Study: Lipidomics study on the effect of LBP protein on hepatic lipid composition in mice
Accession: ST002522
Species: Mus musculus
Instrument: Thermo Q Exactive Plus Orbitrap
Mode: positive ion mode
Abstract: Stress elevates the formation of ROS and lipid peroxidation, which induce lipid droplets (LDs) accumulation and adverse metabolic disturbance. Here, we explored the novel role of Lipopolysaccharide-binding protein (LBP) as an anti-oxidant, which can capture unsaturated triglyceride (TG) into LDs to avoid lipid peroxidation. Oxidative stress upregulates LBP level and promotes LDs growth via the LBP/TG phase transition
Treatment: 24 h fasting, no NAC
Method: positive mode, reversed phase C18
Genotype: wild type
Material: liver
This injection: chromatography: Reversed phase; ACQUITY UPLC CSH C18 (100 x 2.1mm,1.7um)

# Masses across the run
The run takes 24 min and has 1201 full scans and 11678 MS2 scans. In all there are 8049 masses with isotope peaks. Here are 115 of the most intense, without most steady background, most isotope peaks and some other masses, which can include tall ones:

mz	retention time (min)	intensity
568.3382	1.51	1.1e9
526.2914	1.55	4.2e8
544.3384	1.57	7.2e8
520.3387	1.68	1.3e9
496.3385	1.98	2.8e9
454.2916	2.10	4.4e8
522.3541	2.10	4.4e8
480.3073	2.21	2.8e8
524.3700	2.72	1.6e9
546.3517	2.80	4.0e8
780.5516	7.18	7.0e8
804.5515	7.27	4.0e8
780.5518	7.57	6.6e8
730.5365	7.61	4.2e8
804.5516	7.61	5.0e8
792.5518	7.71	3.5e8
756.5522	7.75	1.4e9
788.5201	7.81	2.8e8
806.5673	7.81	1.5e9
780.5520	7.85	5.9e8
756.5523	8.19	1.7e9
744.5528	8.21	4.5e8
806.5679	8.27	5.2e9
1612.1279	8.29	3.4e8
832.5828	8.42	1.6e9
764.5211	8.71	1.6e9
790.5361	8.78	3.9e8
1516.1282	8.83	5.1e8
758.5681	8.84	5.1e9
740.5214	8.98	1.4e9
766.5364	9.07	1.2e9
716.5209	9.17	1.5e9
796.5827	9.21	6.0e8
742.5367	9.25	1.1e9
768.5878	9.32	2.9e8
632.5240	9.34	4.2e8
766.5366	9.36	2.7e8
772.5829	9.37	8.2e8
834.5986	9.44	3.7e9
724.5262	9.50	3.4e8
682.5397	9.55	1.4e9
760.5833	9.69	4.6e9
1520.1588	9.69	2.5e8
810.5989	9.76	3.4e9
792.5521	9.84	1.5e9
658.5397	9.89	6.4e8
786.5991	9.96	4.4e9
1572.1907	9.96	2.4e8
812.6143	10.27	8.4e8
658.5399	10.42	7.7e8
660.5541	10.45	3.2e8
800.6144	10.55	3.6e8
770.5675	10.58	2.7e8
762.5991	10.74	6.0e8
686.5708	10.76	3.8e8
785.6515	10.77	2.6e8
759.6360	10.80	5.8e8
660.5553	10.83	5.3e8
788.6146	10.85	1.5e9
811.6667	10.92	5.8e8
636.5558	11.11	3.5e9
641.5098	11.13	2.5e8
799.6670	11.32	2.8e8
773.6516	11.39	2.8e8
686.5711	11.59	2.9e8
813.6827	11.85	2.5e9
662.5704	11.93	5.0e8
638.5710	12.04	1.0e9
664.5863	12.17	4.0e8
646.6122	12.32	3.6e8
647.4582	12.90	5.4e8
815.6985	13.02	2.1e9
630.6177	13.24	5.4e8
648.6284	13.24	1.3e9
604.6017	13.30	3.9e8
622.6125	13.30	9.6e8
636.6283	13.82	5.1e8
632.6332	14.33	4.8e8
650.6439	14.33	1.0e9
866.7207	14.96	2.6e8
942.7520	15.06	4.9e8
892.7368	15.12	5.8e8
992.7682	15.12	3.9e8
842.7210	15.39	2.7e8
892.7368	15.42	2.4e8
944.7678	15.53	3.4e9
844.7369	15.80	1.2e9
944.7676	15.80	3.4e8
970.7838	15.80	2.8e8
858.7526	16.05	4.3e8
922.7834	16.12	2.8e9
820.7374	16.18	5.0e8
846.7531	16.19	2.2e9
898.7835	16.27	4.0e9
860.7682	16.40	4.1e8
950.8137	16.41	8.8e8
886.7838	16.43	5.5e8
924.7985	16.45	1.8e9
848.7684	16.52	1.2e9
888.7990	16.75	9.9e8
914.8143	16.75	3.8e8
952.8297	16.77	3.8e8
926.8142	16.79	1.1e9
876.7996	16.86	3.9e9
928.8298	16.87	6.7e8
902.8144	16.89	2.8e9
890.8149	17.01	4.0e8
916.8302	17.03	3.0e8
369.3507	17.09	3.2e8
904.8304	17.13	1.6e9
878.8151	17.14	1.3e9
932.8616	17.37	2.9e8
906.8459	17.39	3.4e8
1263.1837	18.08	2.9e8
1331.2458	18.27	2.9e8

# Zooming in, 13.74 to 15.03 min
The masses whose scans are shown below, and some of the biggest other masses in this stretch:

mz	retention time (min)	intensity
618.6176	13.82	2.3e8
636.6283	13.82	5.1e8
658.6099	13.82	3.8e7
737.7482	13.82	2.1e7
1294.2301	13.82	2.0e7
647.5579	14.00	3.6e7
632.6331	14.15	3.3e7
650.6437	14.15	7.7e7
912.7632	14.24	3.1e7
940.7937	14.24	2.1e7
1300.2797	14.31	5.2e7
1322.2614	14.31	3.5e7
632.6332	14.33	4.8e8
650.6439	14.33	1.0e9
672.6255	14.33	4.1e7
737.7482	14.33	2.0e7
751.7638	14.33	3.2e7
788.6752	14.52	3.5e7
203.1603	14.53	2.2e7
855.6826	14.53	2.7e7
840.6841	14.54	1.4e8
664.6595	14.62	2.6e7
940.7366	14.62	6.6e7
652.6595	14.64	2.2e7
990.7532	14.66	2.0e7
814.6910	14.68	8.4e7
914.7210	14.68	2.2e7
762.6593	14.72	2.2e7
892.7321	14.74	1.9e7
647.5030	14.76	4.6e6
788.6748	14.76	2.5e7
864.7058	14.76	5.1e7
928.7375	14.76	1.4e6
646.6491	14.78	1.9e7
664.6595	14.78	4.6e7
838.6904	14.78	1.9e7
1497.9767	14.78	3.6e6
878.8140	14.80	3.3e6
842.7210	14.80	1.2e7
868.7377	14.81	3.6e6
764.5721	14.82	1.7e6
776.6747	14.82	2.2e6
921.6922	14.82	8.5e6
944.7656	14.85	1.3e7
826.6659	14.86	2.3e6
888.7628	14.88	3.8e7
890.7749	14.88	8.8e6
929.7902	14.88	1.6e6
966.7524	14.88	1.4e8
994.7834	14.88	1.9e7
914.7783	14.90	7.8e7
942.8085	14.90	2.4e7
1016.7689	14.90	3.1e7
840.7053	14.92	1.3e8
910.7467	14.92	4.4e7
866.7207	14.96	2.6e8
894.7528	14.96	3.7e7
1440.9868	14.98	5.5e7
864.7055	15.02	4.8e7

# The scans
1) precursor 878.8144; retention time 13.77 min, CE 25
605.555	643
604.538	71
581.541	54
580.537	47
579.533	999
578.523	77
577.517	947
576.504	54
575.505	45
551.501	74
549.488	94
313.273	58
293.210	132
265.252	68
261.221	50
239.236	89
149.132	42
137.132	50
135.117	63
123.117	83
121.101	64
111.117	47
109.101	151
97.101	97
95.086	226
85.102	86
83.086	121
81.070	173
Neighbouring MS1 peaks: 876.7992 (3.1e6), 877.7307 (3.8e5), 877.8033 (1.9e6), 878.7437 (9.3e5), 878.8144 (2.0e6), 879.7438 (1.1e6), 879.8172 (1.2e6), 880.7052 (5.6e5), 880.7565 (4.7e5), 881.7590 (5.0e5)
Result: Lipid: TG 52:1 (C55H104O6, [M+NH4]+).
Assigned peaks: m/z 81.070 C6H9+; m/z 83.086 C6H11+; m/z 85.102 C6H13+; m/z 95.086 C7H11+; m/z 97.101 C7H13+; m/z 109.101 C8H13+; m/z 111.117 C8H15+; m/z 121.101 C9H13+; m/z 123.117 C9H15+; m/z 135.117 C10H15+; m/z 137.132 C10H17+; m/z 149.132 C11H17+; m/z 261.221 C18H29O+; m/z 265.252 C18H33O+; m/z 313.273 C19H37O3+; m/z 549.488 C35H65O4+; m/z 577.517 C37H69O4+; m/z 579.533 C37H71O4+

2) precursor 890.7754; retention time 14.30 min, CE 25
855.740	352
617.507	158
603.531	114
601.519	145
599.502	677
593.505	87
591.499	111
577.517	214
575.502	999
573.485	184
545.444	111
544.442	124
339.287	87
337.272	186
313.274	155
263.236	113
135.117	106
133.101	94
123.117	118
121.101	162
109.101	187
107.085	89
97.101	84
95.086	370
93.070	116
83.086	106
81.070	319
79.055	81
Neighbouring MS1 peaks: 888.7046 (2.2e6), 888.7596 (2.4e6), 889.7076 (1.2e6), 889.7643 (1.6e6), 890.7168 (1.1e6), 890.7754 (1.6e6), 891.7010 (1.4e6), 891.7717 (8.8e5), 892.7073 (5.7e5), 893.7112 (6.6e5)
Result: C55H104NO7+; most likely C55H100O7 as [M+NH4]+. No structure assigned. Confidence 0.86. Class: Glycerolipids.
Assigned peaks: m/z 79.055 C6H7+; m/z 81.070 C6H9+; m/z 83.086 C6H11+; m/z 93.070 C7H9+; m/z 95.086 C7H11+; m/z 97.101 C7H13+; m/z 107.085 C8H11+; m/z 109.101 C8H13+; m/z 121.101 C9H13+; m/z 123.117 C9H15+; m/z 133.101 C10H13+; m/z 135.117 C10H15+; m/z 313.274 C19H37O3+; m/z 545.444 C31H61O7+; m/z 575.502 C37H67O4+; m/z 591.499 C37H67O5+; m/z 601.519 C39H69O4+

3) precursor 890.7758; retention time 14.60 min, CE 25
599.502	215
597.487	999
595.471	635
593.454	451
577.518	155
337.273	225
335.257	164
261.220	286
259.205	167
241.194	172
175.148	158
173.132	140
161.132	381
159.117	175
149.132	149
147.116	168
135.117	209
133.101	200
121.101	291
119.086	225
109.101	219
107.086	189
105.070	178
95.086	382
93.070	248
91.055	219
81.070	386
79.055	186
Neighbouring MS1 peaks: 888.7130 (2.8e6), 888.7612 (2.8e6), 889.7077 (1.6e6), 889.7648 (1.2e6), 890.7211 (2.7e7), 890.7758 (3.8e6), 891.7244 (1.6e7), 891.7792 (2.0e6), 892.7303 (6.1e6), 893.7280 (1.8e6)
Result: Ion formula C55H104NO7+; adduct and structure open. Confidence 0.95. Class: Glycerolipids. A better scan would help confirm this. The spectrum may be mixed.
Assigned peaks: m/z 79.055 C6H7+; m/z 81.070 C6H9+; m/z 91.055 C7H7+; m/z 93.070 C7H9+; m/z 95.086 C7H11+; m/z 105.070 C8H9+; m/z 107.086 C8H11+; m/z 109.101 C8H13+; m/z 119.086 C9H11+; m/z 121.101 C9H13+; m/z 133.101 C10H13+; m/z 135.117 C10H15+; m/z 147.116 C11H15+; m/z 149.132 C11H17+; m/z 159.117 C12H15+; m/z 161.132 C12H17+; m/z 173.132 C13H17+; m/z 175.148 C13H19+; m/z 259.205 C18H27O+; m/z 335.257 C21H35O3+; m/z 337.273 C21H37O3+; m/z 577.518 C37H69O4+

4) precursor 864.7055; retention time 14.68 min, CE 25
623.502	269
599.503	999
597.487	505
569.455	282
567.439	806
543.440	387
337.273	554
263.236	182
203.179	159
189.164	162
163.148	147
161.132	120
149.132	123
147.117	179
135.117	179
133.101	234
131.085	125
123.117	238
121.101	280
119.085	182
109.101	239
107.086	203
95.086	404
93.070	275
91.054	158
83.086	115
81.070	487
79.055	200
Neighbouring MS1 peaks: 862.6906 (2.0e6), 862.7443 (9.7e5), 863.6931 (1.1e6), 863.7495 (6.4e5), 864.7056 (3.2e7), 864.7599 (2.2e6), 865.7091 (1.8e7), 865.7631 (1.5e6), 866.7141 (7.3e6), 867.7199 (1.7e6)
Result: Level 3: TG 52:8 | C55H90O6 | [M+NH4]+.
Assigned peaks: m/z 79.055 C6H7+; m/z 81.070 C6H9+; m/z 83.086 C6H11+; m/z 91.054 C7H7+; m/z 93.070 C7H9+; m/z 95.086 C7H11+; m/z 107.086 C8H11+; m/z 109.101 C8H13+; m/z 119.085 C9H11+; m/z 121.101 C9H13+; m/z 123.117 C9H15+; m/z 131.085 C10H11+; m/z 133.101 C10H13+; m/z 135.117 C10H15+; m/z 147.117 C11H15+; m/z 149.132 C11H17+; m/z 161.132 C12H17+; m/z 163.148 C12H19+; m/z 189.164 C14H21+; m/z 203.179 C15H23+; m/z 263.236 C18H31O+; m/z 543.440 C35H59O4+; m/z 567.439 C37H59O4+; m/z 597.487 C39H65O4+; m/z 599.503 C39H67O4+; m/z 623.502 C41H67O4+

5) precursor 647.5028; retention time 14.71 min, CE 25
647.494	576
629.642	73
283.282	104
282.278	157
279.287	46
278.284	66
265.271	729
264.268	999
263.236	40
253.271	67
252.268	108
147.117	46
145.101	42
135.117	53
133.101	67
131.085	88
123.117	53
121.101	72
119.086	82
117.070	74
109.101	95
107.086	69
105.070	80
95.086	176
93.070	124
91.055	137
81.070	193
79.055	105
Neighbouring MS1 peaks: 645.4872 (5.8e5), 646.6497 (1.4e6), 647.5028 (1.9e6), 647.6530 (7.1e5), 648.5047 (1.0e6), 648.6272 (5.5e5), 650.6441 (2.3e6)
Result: By mass alone: 135.117 C10H15+, 133.101 C10H13+, 131.085 C10H11+, 123.117 C9H15+, 121.101 C9H13+, 119.086 C9H11+, 117.070 C9H9+, 109.101 C8H13+, 107.086 C8H11+, 105.070 C8H9+, 95.086 C7H11+, 93.070 C7H9+, 91.055 C7H7+, 81.070 C6H9+, 79.055 C6H7+.

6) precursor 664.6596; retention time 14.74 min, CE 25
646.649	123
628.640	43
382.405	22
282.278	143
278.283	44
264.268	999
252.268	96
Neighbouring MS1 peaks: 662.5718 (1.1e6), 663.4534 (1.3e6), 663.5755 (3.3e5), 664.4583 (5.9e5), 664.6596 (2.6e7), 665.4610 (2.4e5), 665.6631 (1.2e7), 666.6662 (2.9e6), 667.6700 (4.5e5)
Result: ceramide; Cer 18:1;O2/25:0; C43H85NO3; [M+H]+.
Assigned peaks: m/z 252.268 C17H34N+; m/z 264.268 C18H34N+; m/z 278.283 C19H36N+; m/z 282.278 C18H36NO+; m/z 628.640 C43H82NO+ (loss of 2 H2O); m/z 646.649 C43H84NO2+ (loss of H2O)

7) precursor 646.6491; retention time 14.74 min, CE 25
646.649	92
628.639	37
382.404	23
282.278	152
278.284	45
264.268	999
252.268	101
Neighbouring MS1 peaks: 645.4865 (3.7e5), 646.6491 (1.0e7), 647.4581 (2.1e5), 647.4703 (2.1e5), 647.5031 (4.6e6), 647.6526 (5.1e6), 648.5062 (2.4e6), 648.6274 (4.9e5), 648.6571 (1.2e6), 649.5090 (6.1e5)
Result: Appears at about the same time as scan 6, and the two masses fit one molecule, C43H85NO3, as [M+H]+ there and [M+H-H2O]+ here. [M+H-H2O]+ of Cer 18:1;O2/25:0, C43H85NO3 (rule-based lipid annotation). Double-bond positions are not determined.
Assigned peaks: m/z 252.268 C17H34N+; m/z 264.268 C18H34N+; m/z 278.284 C19H36N+; m/z 282.278 C18H36NO+; m/z 646.649 C43H84NO2+ (precursor)

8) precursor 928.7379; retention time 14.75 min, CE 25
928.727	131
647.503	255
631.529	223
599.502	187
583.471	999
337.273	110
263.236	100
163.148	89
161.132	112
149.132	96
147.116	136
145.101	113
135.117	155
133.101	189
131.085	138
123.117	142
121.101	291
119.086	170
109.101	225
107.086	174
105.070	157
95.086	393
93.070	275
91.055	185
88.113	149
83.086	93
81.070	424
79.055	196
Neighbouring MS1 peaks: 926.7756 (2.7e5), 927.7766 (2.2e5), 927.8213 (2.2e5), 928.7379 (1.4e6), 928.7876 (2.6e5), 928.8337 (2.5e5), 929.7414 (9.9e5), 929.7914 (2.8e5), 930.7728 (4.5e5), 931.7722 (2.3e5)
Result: Ion formula C60H98NO6+; adduct and structure open. Confidence 0.98. Class: Glycerolipids.
Assigned peaks: m/z 79.055 C6H7+; m/z 81.070 C6H9+; m/z 83.086 C6H11+; m/z 91.055 C7H7+; m/z 93.070 C7H9+; m/z 95.086 C7H11+; m/z 105.070 C8H9+; m/z 107.086 C8H11+; m/z 109.101 C8H13+; m/z 119.086 C9H11+; m/z 121.101 C9H13+; m/z 123.117 C9H15+; m/z 131.085 C10H11+; m/z 133.101 C10H13+; m/z 135.117 C10H15+; m/z 145.101 C11H13+; m/z 147.116 C11H15+; m/z 149.132 C11H17+; m/z 161.132 C12H17+; m/z 163.148 C12H19+; m/z 263.236 C18H31O+; m/z 583.471 C38H63O4+; m/z 599.502 C39H67O4+; m/z 631.529 C40H71O5+; m/z 647.503 C43H67O4+

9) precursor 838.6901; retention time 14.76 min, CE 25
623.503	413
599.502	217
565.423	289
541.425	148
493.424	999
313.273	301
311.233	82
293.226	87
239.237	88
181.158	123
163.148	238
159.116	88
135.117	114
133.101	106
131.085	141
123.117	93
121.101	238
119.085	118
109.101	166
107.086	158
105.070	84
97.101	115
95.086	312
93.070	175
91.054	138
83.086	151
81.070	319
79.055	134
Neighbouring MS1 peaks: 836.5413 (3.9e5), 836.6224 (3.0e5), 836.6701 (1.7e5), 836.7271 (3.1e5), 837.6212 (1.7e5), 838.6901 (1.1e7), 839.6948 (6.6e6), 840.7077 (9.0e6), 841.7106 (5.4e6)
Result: Lipid: TG 50:7 (C53H88O6, [M+NH4]+).
Assigned peaks: m/z 79.055 C6H7+; m/z 81.070 C6H9+; m/z 83.086 C6H11+; m/z 91.054 C7H7+; m/z 93.070 C7H9+; m/z 95.086 C7H11+; m/z 97.101 C7H13+; m/z 105.070 C8H9+; m/z 107.086 C8H11+; m/z 109.101 C8H13+; m/z 119.085 C9H11+; m/z 121.101 C9H13+; m/z 123.117 C9H15+; m/z 131.085 C10H11+; m/z 133.101 C10H13+; m/z 135.117 C10H15+; m/z 159.116 C12H15+; m/z 163.148 C12H19+; m/z 181.158 C12H21O+; m/z 239.237 C16H31O+; m/z 293.226 C22H29+; m/z 313.273 C19H37O3+; m/z 493.424 C31H57O4+; m/z 541.425 C35H57O4+; m/z 599.502 C39H67O4+; m/z 623.503 C41H67O4+

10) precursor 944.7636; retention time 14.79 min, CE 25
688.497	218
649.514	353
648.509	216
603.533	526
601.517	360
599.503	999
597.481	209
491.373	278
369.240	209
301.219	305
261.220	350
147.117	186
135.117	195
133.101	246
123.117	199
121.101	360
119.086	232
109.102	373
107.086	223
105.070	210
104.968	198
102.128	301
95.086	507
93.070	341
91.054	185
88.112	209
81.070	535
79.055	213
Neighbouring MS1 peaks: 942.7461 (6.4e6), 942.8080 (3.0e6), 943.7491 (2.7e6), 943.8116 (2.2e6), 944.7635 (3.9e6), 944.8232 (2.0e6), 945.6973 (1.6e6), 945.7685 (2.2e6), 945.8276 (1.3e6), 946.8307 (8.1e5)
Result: Ion formula probably C61H102NO6+. Confidence 0.86. Class: Glycerolipids.
Assigned peaks: m/z 79.055 C6H7+; m/z 81.070 C6H9+; m/z 91.054 C7H7+; m/z 93.070 C7H9+; m/z 95.086 C7H11+; m/z 105.070 C8H9+; m/z 107.086 C8H11+; m/z 109.102 C8H13+; m/z 119.086 C9H11+; m/z 121.101 C9H13+; m/z 123.117 C9H15+; m/z 133.101 C10H13+; m/z 135.117 C10H15+; m/z 147.117 C11H15+; m/z 491.373 C30H51O5+; m/z 599.503 C39H67O4+; m/z 648.509 C43H68O4+•; m/z 688.497 C44H66NO5+

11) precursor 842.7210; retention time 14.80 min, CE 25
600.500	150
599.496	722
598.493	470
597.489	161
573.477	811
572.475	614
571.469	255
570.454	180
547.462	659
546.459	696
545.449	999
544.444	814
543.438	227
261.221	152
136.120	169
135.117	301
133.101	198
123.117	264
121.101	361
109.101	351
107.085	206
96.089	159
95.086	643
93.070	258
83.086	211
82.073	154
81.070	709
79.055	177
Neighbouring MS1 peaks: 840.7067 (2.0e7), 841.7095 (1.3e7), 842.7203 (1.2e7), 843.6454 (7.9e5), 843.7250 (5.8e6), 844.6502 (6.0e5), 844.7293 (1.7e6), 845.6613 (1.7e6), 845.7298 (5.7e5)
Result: Ion formula C53H96NO6+; adduct and structure open. Confidence 0.97. Class: Glycerolipids.
Assigned peaks: m/z 79.055 C6H7+; m/z 81.070 C6H9+; m/z 83.086 C6H11+; m/z 93.070 C7H9+; m/z 95.086 C7H11+; m/z 107.085 C8H11+; m/z 109.101 C8H13+; m/z 121.101 C9H13+; m/z 123.117 C9H15+; m/z 133.101 C10H13+; m/z 135.117 C10H15+; m/z 261.221 C18H29O+; m/z 547.462 C34H61NO4+•; m/z 570.454 C36H60NO4+; m/z 573.477 C36H63NO4+•; m/z 597.489 C39H65O4+

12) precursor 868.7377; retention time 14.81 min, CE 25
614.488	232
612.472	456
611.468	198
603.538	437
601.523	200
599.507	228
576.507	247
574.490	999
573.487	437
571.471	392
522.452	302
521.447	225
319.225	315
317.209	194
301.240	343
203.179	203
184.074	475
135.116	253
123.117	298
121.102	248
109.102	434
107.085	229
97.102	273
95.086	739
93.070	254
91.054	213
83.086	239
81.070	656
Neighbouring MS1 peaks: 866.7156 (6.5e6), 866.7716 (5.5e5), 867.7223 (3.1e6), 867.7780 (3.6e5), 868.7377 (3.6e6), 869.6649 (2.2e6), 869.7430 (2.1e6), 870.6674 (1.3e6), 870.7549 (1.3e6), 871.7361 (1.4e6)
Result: Level 4: C55H98NO6+.
Assigned peaks: m/z 81.070 C6H9+; m/z 83.086 C6H11+; m/z 91.054 C7H7+; m/z 93.070 C7H9+; m/z 95.086 C7H11+; m/z 97.102 C7H13+; m/z 107.085 C8H11+; m/z 109.102 C8H13+; m/z 121.102 C9H13+; m/z 123.117 C9H15+; m/z 135.116 C10H15+; m/z 203.179 C15H23+; m/z 301.240 C20H31NO+•; m/z 521.447 C32H59NO4+•; m/z 522.452 C32H60NO4+; m/z 571.471 C37H63O4+; m/z 573.487 C37H65O4+; m/z 599.507 C39H67O4+; m/z 601.523 C39H69O4+; m/z 611.468 C39H63O5+

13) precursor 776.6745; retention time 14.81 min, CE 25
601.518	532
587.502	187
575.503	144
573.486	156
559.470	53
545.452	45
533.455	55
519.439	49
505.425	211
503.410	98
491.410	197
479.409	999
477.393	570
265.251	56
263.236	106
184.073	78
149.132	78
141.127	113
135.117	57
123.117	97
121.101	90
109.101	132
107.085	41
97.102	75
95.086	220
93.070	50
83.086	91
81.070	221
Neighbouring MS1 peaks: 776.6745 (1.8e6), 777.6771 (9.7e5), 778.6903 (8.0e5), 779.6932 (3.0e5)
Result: Lipid: TG 45:3 (C48H86O6, [M+NH4]+).
Assigned peaks: m/z 81.070 C6H9+; m/z 83.086 C6H11+; m/z 93.070 C7H9+; m/z 95.086 C7H11+; m/z 97.102 C7H13+; m/z 107.085 C8H11+; m/z 109.101 C8H13+; m/z 121.101 C9H13+; m/z 123.117 C9H15+; m/z 135.117 C10H15+; m/z 141.127 C9H17O+; m/z 149.132 C11H17+; m/z 263.236 C18H31O+; m/z 477.393 C30H53O4+; m/z 479.409 C30H55O4+; m/z 491.410 C31H55O4+; m/z 503.410 C32H55O4+; m/z 505.425 C32H57O4+; m/z 573.486 C37H65O4+; m/z 575.503 C37H67O4+; m/z 587.502 C38H67O4+; m/z 601.518 C39H69O4+

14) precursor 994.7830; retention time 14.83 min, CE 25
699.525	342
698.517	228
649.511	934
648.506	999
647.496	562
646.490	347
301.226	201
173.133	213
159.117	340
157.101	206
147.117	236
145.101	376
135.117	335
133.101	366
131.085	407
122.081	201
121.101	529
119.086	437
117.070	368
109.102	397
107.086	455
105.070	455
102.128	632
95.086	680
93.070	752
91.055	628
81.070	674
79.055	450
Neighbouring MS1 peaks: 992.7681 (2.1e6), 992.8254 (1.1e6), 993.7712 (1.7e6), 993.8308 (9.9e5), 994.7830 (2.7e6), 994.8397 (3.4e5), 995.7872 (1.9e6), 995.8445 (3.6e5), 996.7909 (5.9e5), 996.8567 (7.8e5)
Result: Ion formula C65H104NO6+; adduct and structure open. Confidence 1.00. Class: Glycerolipids.
Assigned peaks: m/z 79.055 C6H7+; m/z 81.070 C6H9+; m/z 91.055 C7H7+; m/z 93.070 C7H9+; m/z 95.086 C7H11+; m/z 105.070 C8H9+; m/z 107.086 C8H11+; m/z 109.102 C8H13+; m/z 117.070 C9H9+; m/z 119.086 C9H11+; m/z 121.101 C9H13+; m/z 131.085 C10H11+; m/z 133.101 C10H13+; m/z 135.117 C10H15+; m/z 145.101 C11H13+; m/z 147.117 C11H15+; m/z 157.101 C12H13+; m/z 159.117 C12H15+; m/z 173.133 C13H17+; m/z 698.517 C46H68NO4+; m/z 699.525 C46H69NO4+•

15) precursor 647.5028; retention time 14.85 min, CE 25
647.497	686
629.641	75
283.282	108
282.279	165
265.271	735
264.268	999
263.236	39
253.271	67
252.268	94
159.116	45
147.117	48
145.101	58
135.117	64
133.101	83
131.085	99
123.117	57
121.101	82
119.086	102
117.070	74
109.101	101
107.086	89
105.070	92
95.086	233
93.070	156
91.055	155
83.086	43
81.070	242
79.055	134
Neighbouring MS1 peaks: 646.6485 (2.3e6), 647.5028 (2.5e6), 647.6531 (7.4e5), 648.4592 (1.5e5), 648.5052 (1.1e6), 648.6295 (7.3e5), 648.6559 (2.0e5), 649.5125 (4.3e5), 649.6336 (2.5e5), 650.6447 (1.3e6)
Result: By mass alone: 145.101 C11H13+, 135.117 C10H15+, 133.101 C10H13+, 131.085 C10H11+, 123.117 C9H15+, 121.101 C9H13+, 119.086 C9H11+, 117.070 C9H9+, 109.101 C8H13+, 107.086 C8H11+, 105.070 C8H9+, 95.086 C7H11+, 93.070 C7H9+, 91.055 C7H7+, 81.070 C6H9+, 79.055 C6H7+. Possible markers: 91.055 (benzyl or tropylium).

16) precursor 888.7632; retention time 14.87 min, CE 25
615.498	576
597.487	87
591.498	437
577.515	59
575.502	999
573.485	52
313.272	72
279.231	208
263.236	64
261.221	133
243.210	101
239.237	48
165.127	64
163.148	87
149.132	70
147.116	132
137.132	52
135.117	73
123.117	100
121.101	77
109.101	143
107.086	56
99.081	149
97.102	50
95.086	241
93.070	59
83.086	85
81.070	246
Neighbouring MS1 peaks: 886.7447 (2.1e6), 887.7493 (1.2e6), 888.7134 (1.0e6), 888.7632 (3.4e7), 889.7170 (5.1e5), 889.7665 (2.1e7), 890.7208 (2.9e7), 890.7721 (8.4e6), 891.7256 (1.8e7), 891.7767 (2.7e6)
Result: Ion formula probably C55H102NO7+.
Assigned peaks: m/z 81.070 C6H9+; m/z 83.086 C6H11+; m/z 93.070 C7H9+; m/z 95.086 C7H11+; m/z 97.102 C7H13+; m/z 99.081 C6H11O+; m/z 107.086 C8H11+; m/z 109.101 C8H13+; m/z 121.101 C9H13+; m/z 123.117 C9H15+; m/z 135.117 C10H15+; m/z 137.132 C10H17+; m/z 147.116 C11H15+; m/z 149.132 C11H17+; m/z 163.148 C12H19+; m/z 165.127 C11H17O+; m/z 239.237 C16H31O+; m/z 243.210 C18H27+; m/z 261.221 C18H29O+; m/z 263.236 C18H31O+; m/z 279.231 C18H31O2+; m/z 575.502 C37H67O4+; m/z 591.498 C37H67O5+; m/z 615.498 C39H67O5+

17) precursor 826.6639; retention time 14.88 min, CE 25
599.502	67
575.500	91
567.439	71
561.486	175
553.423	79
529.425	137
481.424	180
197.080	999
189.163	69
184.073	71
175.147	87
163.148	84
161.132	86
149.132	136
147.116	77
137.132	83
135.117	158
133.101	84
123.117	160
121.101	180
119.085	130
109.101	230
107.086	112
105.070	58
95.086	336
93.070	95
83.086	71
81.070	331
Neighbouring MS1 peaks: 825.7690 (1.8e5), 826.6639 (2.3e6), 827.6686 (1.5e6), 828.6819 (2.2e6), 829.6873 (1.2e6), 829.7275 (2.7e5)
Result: By mass alone: 161.132 C12H17+, 149.132 C11H17+, 137.132 C10H17+, 135.117 C10H15+, 133.101 C10H13+, 123.117 C9H15+, 121.101 C9H13+, 119.085 C9H11+, 109.101 C8H13+, 107.086 C8H11+, 105.070 C8H9+, 95.086 C7H11+, 93.070 C7H9+, 83.086 C6H11+, 81.070 C6H9+.

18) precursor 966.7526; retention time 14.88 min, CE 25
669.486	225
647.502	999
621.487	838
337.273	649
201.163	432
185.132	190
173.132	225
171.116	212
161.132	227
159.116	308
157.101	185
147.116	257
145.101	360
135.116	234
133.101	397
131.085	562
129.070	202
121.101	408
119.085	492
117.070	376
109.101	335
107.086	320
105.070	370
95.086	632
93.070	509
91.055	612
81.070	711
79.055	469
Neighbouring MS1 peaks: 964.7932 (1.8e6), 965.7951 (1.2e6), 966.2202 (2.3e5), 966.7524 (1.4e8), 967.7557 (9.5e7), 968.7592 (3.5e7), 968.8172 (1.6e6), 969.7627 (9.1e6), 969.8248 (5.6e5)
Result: Ion formula C61H101NNaO6+; adduct and structure open. This ion alone may not settle the call. Confidence 0.96.
Assigned peaks: m/z 79.055 C6H7+; m/z 81.070 C6H9+; m/z 91.055 C7H7+; m/z 93.070 C7H9+; m/z 95.086 C7H11+; m/z 105.070 C8H9+; m/z 107.086 C8H11+; m/z 109.101 C8H13+; m/z 117.070 C9H9+; m/z 119.085 C9H11+; m/z 121.101 C9H13+; m/z 129.070 C10H9+; m/z 131.085 C10H11+; m/z 133.101 C10H13+; m/z 135.116 C10H15+; m/z 145.101 C11H13+; m/z 147.116 C11H15+; m/z 157.101 C12H13+; m/z 159.116 C12H15+; m/z 161.132 C12H17+; m/z 171.116 C13H15+; m/z 173.132 C13H17+; m/z 185.132 C14H17+; m/z 201.163 C15H21+; m/z 337.273 C19H38NaO3+

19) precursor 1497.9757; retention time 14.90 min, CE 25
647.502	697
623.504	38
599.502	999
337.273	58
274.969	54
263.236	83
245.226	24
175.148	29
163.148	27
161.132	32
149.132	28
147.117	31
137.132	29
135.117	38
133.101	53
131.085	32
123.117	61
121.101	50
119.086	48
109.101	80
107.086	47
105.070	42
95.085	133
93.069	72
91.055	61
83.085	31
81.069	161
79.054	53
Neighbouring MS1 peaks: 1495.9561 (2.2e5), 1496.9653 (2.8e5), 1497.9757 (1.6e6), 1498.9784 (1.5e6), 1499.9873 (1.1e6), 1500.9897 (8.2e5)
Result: Ion formula C85H143O17P2+; adduct and structure open. Some main peaks are unassigned, so the spectrum may be mixed.

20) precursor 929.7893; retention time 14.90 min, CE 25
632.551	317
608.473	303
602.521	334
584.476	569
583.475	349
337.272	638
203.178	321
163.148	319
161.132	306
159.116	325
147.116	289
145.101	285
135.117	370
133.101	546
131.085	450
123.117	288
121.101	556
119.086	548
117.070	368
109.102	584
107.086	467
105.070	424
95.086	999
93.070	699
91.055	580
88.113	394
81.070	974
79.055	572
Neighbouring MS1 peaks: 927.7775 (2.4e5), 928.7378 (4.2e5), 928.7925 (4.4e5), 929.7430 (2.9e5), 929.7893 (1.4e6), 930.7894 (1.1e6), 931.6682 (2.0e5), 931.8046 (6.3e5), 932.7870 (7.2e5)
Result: Ion formula C57H105N2O7+; adduct and structure open. This ion alone may not settle the call. Confidence 0.92.
Assigned peaks: m/z 79.055 C6H7+; m/z 81.070 C6H9+; m/z 88.113 C5H14N+; m/z 91.055 C7H7+; m/z 93.070 C7H9+; m/z 95.086 C7H11+; m/z 105.070 C8H9+; m/z 107.086 C8H11+; m/z 109.102 C8H13+; m/z 117.070 C9H9+; m/z 119.086 C9H11+; m/z 121.101 C9H13+; m/z 123.117 C9H15+; m/z 131.085 C10H11+; m/z 133.101 C10H13+; m/z 135.117 C10H15+; m/z 145.101 C11H13+; m/z 147.116 C11H15+; m/z 159.116 C12H15+; m/z 161.132 C12H17+; m/z 163.148 C12H19+; m/z 337.272 C16H37N2O5+; m/z 583.475 C38H63O4+; m/z 632.551 C39H72N2O4+•

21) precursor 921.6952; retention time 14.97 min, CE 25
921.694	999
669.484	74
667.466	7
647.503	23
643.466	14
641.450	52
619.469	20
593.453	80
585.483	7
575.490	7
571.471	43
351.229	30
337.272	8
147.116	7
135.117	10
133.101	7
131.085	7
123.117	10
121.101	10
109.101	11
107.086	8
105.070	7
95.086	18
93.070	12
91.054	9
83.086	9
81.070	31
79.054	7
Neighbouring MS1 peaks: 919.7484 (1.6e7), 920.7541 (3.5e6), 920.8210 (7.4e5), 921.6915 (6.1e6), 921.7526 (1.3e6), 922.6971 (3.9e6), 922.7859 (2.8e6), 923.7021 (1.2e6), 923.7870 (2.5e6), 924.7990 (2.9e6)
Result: Ion formula probably C59H94NaO6+.
Assigned peaks: m/z 79.054 C6H7+; m/z 81.070 C6H9+; m/z 83.086 C6H11+; m/z 91.054 C7H7+; m/z 93.070 C7H9+; m/z 95.086 C7H11+; m/z 105.070 C8H9+; m/z 107.086 C8H11+; m/z 109.101 C8H13+; m/z 121.101 C9H13+; m/z 123.117 C9H15+; m/z 131.085 C10H11+; m/z 133.101 C10H13+; m/z 135.117 C10H15+; m/z 147.116 C11H15+; m/z 337.272 C19H38NaO3+; m/z 351.229 C22H32NaO2+; m/z 593.453 C37H62NaO4+; m/z 619.469 C39H64NaO4+; m/z 669.484 C43H66NaO4+; m/z 921.694 C59H94NaO6+ (precursor)

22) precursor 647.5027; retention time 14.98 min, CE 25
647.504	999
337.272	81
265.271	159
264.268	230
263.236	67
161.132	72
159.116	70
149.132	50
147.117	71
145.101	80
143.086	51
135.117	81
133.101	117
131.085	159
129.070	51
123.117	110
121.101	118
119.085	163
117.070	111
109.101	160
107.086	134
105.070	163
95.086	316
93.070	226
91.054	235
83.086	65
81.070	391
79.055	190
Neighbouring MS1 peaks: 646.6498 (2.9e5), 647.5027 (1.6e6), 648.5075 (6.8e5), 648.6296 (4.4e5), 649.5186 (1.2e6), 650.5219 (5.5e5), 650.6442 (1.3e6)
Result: C43H67O4+; most likely C43H68O5 as [M+H-H2O]+. No structure assigned. A better scan would help confirm this. Confidence 0.82.
Assigned peaks: m/z 79.055 C6H7+; m/z 81.070 C6H9+; m/z 83.086 C6H11+; m/z 91.054 C7H7+; m/z 93.070 C7H9+; m/z 95.086 C7H11+; m/z 105.070 C8H9+; m/z 107.086 C8H11+; m/z 109.101 C8H13+; m/z 117.070 C9H9+; m/z 119.085 C9H11+; m/z 121.101 C9H13+; m/z 123.117 C9H15+; m/z 129.070 C10H9+; m/z 131.085 C10H11+; m/z 133.101 C10H13+; m/z 135.117 C10H15+; m/z 143.086 C11H11+; m/z 145.101 C11H13+; m/z 147.117 C11H15+; m/z 149.132 C11H17+; m/z 161.132 C12H17+; m/z 647.504 C43H67O4+ (precursor)

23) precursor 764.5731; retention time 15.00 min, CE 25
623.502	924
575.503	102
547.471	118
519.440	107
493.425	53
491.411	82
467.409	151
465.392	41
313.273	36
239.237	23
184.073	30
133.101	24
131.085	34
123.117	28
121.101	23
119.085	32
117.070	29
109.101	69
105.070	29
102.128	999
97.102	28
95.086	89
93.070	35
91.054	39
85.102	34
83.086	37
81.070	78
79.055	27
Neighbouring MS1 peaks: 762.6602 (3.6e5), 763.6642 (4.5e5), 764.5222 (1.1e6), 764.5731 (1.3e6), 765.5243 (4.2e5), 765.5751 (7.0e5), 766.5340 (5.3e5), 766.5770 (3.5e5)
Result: By mass alone: 109.101 C8H13+, 102.128 C6H16N+, 95.086 C7H11+, 81.070 C6H9+.

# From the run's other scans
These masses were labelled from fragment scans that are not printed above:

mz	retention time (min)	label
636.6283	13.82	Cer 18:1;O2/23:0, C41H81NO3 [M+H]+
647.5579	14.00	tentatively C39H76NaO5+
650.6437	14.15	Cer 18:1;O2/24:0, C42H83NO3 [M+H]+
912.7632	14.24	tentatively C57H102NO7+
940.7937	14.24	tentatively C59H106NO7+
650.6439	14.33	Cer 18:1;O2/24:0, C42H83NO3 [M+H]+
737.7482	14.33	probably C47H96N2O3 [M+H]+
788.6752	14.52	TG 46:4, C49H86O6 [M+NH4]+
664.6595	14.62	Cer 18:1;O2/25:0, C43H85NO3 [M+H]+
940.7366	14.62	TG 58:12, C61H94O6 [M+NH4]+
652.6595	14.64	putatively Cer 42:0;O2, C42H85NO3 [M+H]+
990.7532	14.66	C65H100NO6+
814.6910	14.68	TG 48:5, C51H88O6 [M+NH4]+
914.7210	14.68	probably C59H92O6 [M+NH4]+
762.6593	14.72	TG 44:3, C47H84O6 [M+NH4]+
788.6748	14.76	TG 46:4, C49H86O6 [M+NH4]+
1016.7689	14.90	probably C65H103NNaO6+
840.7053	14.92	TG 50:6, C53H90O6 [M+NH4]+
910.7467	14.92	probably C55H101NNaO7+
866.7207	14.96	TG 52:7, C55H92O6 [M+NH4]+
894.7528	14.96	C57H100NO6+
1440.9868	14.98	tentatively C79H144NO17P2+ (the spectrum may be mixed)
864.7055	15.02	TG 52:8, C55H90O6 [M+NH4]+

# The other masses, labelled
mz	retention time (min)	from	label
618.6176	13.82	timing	probably [M+H-H2O]+ of the molecule that gives 636.6283 (Cer 18:1;O2/23:0)
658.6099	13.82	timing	probably [M+Na]+ of the molecule that gives 636.6283 (Cer 18:1;O2/23:0)
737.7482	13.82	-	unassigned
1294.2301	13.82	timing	probably [2M+Na]+ of the molecule that gives 636.6283 (Cer 18:1;O2/23:0)
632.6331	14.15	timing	probably [M+H-H2O]+ of the molecule that gives 650.6437 (Cer 18:1;O2/24:0)
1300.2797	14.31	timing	probably [2M+H]+ of the molecule that gives 650.6439 (Cer 18:1;O2/24:0)
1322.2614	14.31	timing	probably [2M+Na]+ of the molecule that gives 650.6439 (Cer 18:1;O2/24:0)
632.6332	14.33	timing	probably [M+H-H2O]+ of the molecule that gives 650.6439 (Cer 18:1;O2/24:0)
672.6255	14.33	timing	probably [M+Na]+ of the molecule that gives 650.6439 (Cer 18:1;O2/24:0)
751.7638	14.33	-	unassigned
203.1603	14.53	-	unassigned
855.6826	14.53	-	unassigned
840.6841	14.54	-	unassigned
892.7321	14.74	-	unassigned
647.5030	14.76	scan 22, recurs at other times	probably C43H68O5 [M+H-H2O]+ (perhaps background, or a peak's tail)
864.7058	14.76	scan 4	TG 52:8, C55H90O6 [M+NH4]+
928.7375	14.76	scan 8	C60H98NO6+
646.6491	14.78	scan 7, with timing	probably [M+H-H2O]+ of the molecule that gives 664.6595 (Cer 18:1;O2/25:0)
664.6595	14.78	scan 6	Cer 18:1;O2/25:0, C43H85NO3 [M+H]+
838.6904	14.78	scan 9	TG 50:7, C53H88O6 [M+NH4]+
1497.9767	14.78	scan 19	probably C85H143O17P2+ (the spectrum may be mixed)
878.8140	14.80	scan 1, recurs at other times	TG 52:1, C55H104O6 [M+NH4]+ (perhaps background, or a peak's tail)
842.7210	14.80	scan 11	C53H96NO6+
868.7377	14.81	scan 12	C55H98NO6+
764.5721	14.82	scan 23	unassigned
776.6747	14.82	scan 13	TG 45:3, C48H86O6 [M+NH4]+
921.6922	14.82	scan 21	tentatively C59H94NaO6+
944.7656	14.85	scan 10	tentatively C61H102NO6+
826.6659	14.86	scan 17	unassigned
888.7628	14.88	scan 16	tentatively C55H102NO7+
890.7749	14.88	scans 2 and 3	probably C55H100O7 [M+NH4]+
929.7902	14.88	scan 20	probably C57H105N2O7+
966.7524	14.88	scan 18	probably C61H101NNaO6+
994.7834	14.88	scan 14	C65H104NO6+
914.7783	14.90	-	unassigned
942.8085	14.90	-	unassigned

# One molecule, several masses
- At 13.82 min, 4 masses probably come from one molecule, Cer 18:1;O2/23:0 (C41H81NO3): 636.6283 [M+H]+, 658.6099 [M+Na]+, 618.6176 [M+H-H2O]+ and 1294.2301 [2M+Na]+.
- At 14.15 min, 2 masses probably come from one molecule, Cer 18:1;O2/24:0 (C42H83NO3): 650.6437 [M+H]+ and 632.6331 [M+H-H2O]+.
- At 14.33 min, 5 masses probably come from one molecule, Cer 18:1;O2/24:0 (C42H83NO3): 650.6439 [M+H]+, 672.6255 [M+Na]+, 632.6332 [M+H-H2O]+, 1300.2797 [2M+H]+ and 1322.2614 [2M+Na]+.
- At 14.78 min, 2 masses probably come from one molecule, Cer 18:1;O2/25:0 (C43H85NO3): 664.6595 [M+H]+ and 646.6491 [M+H-H2O]+.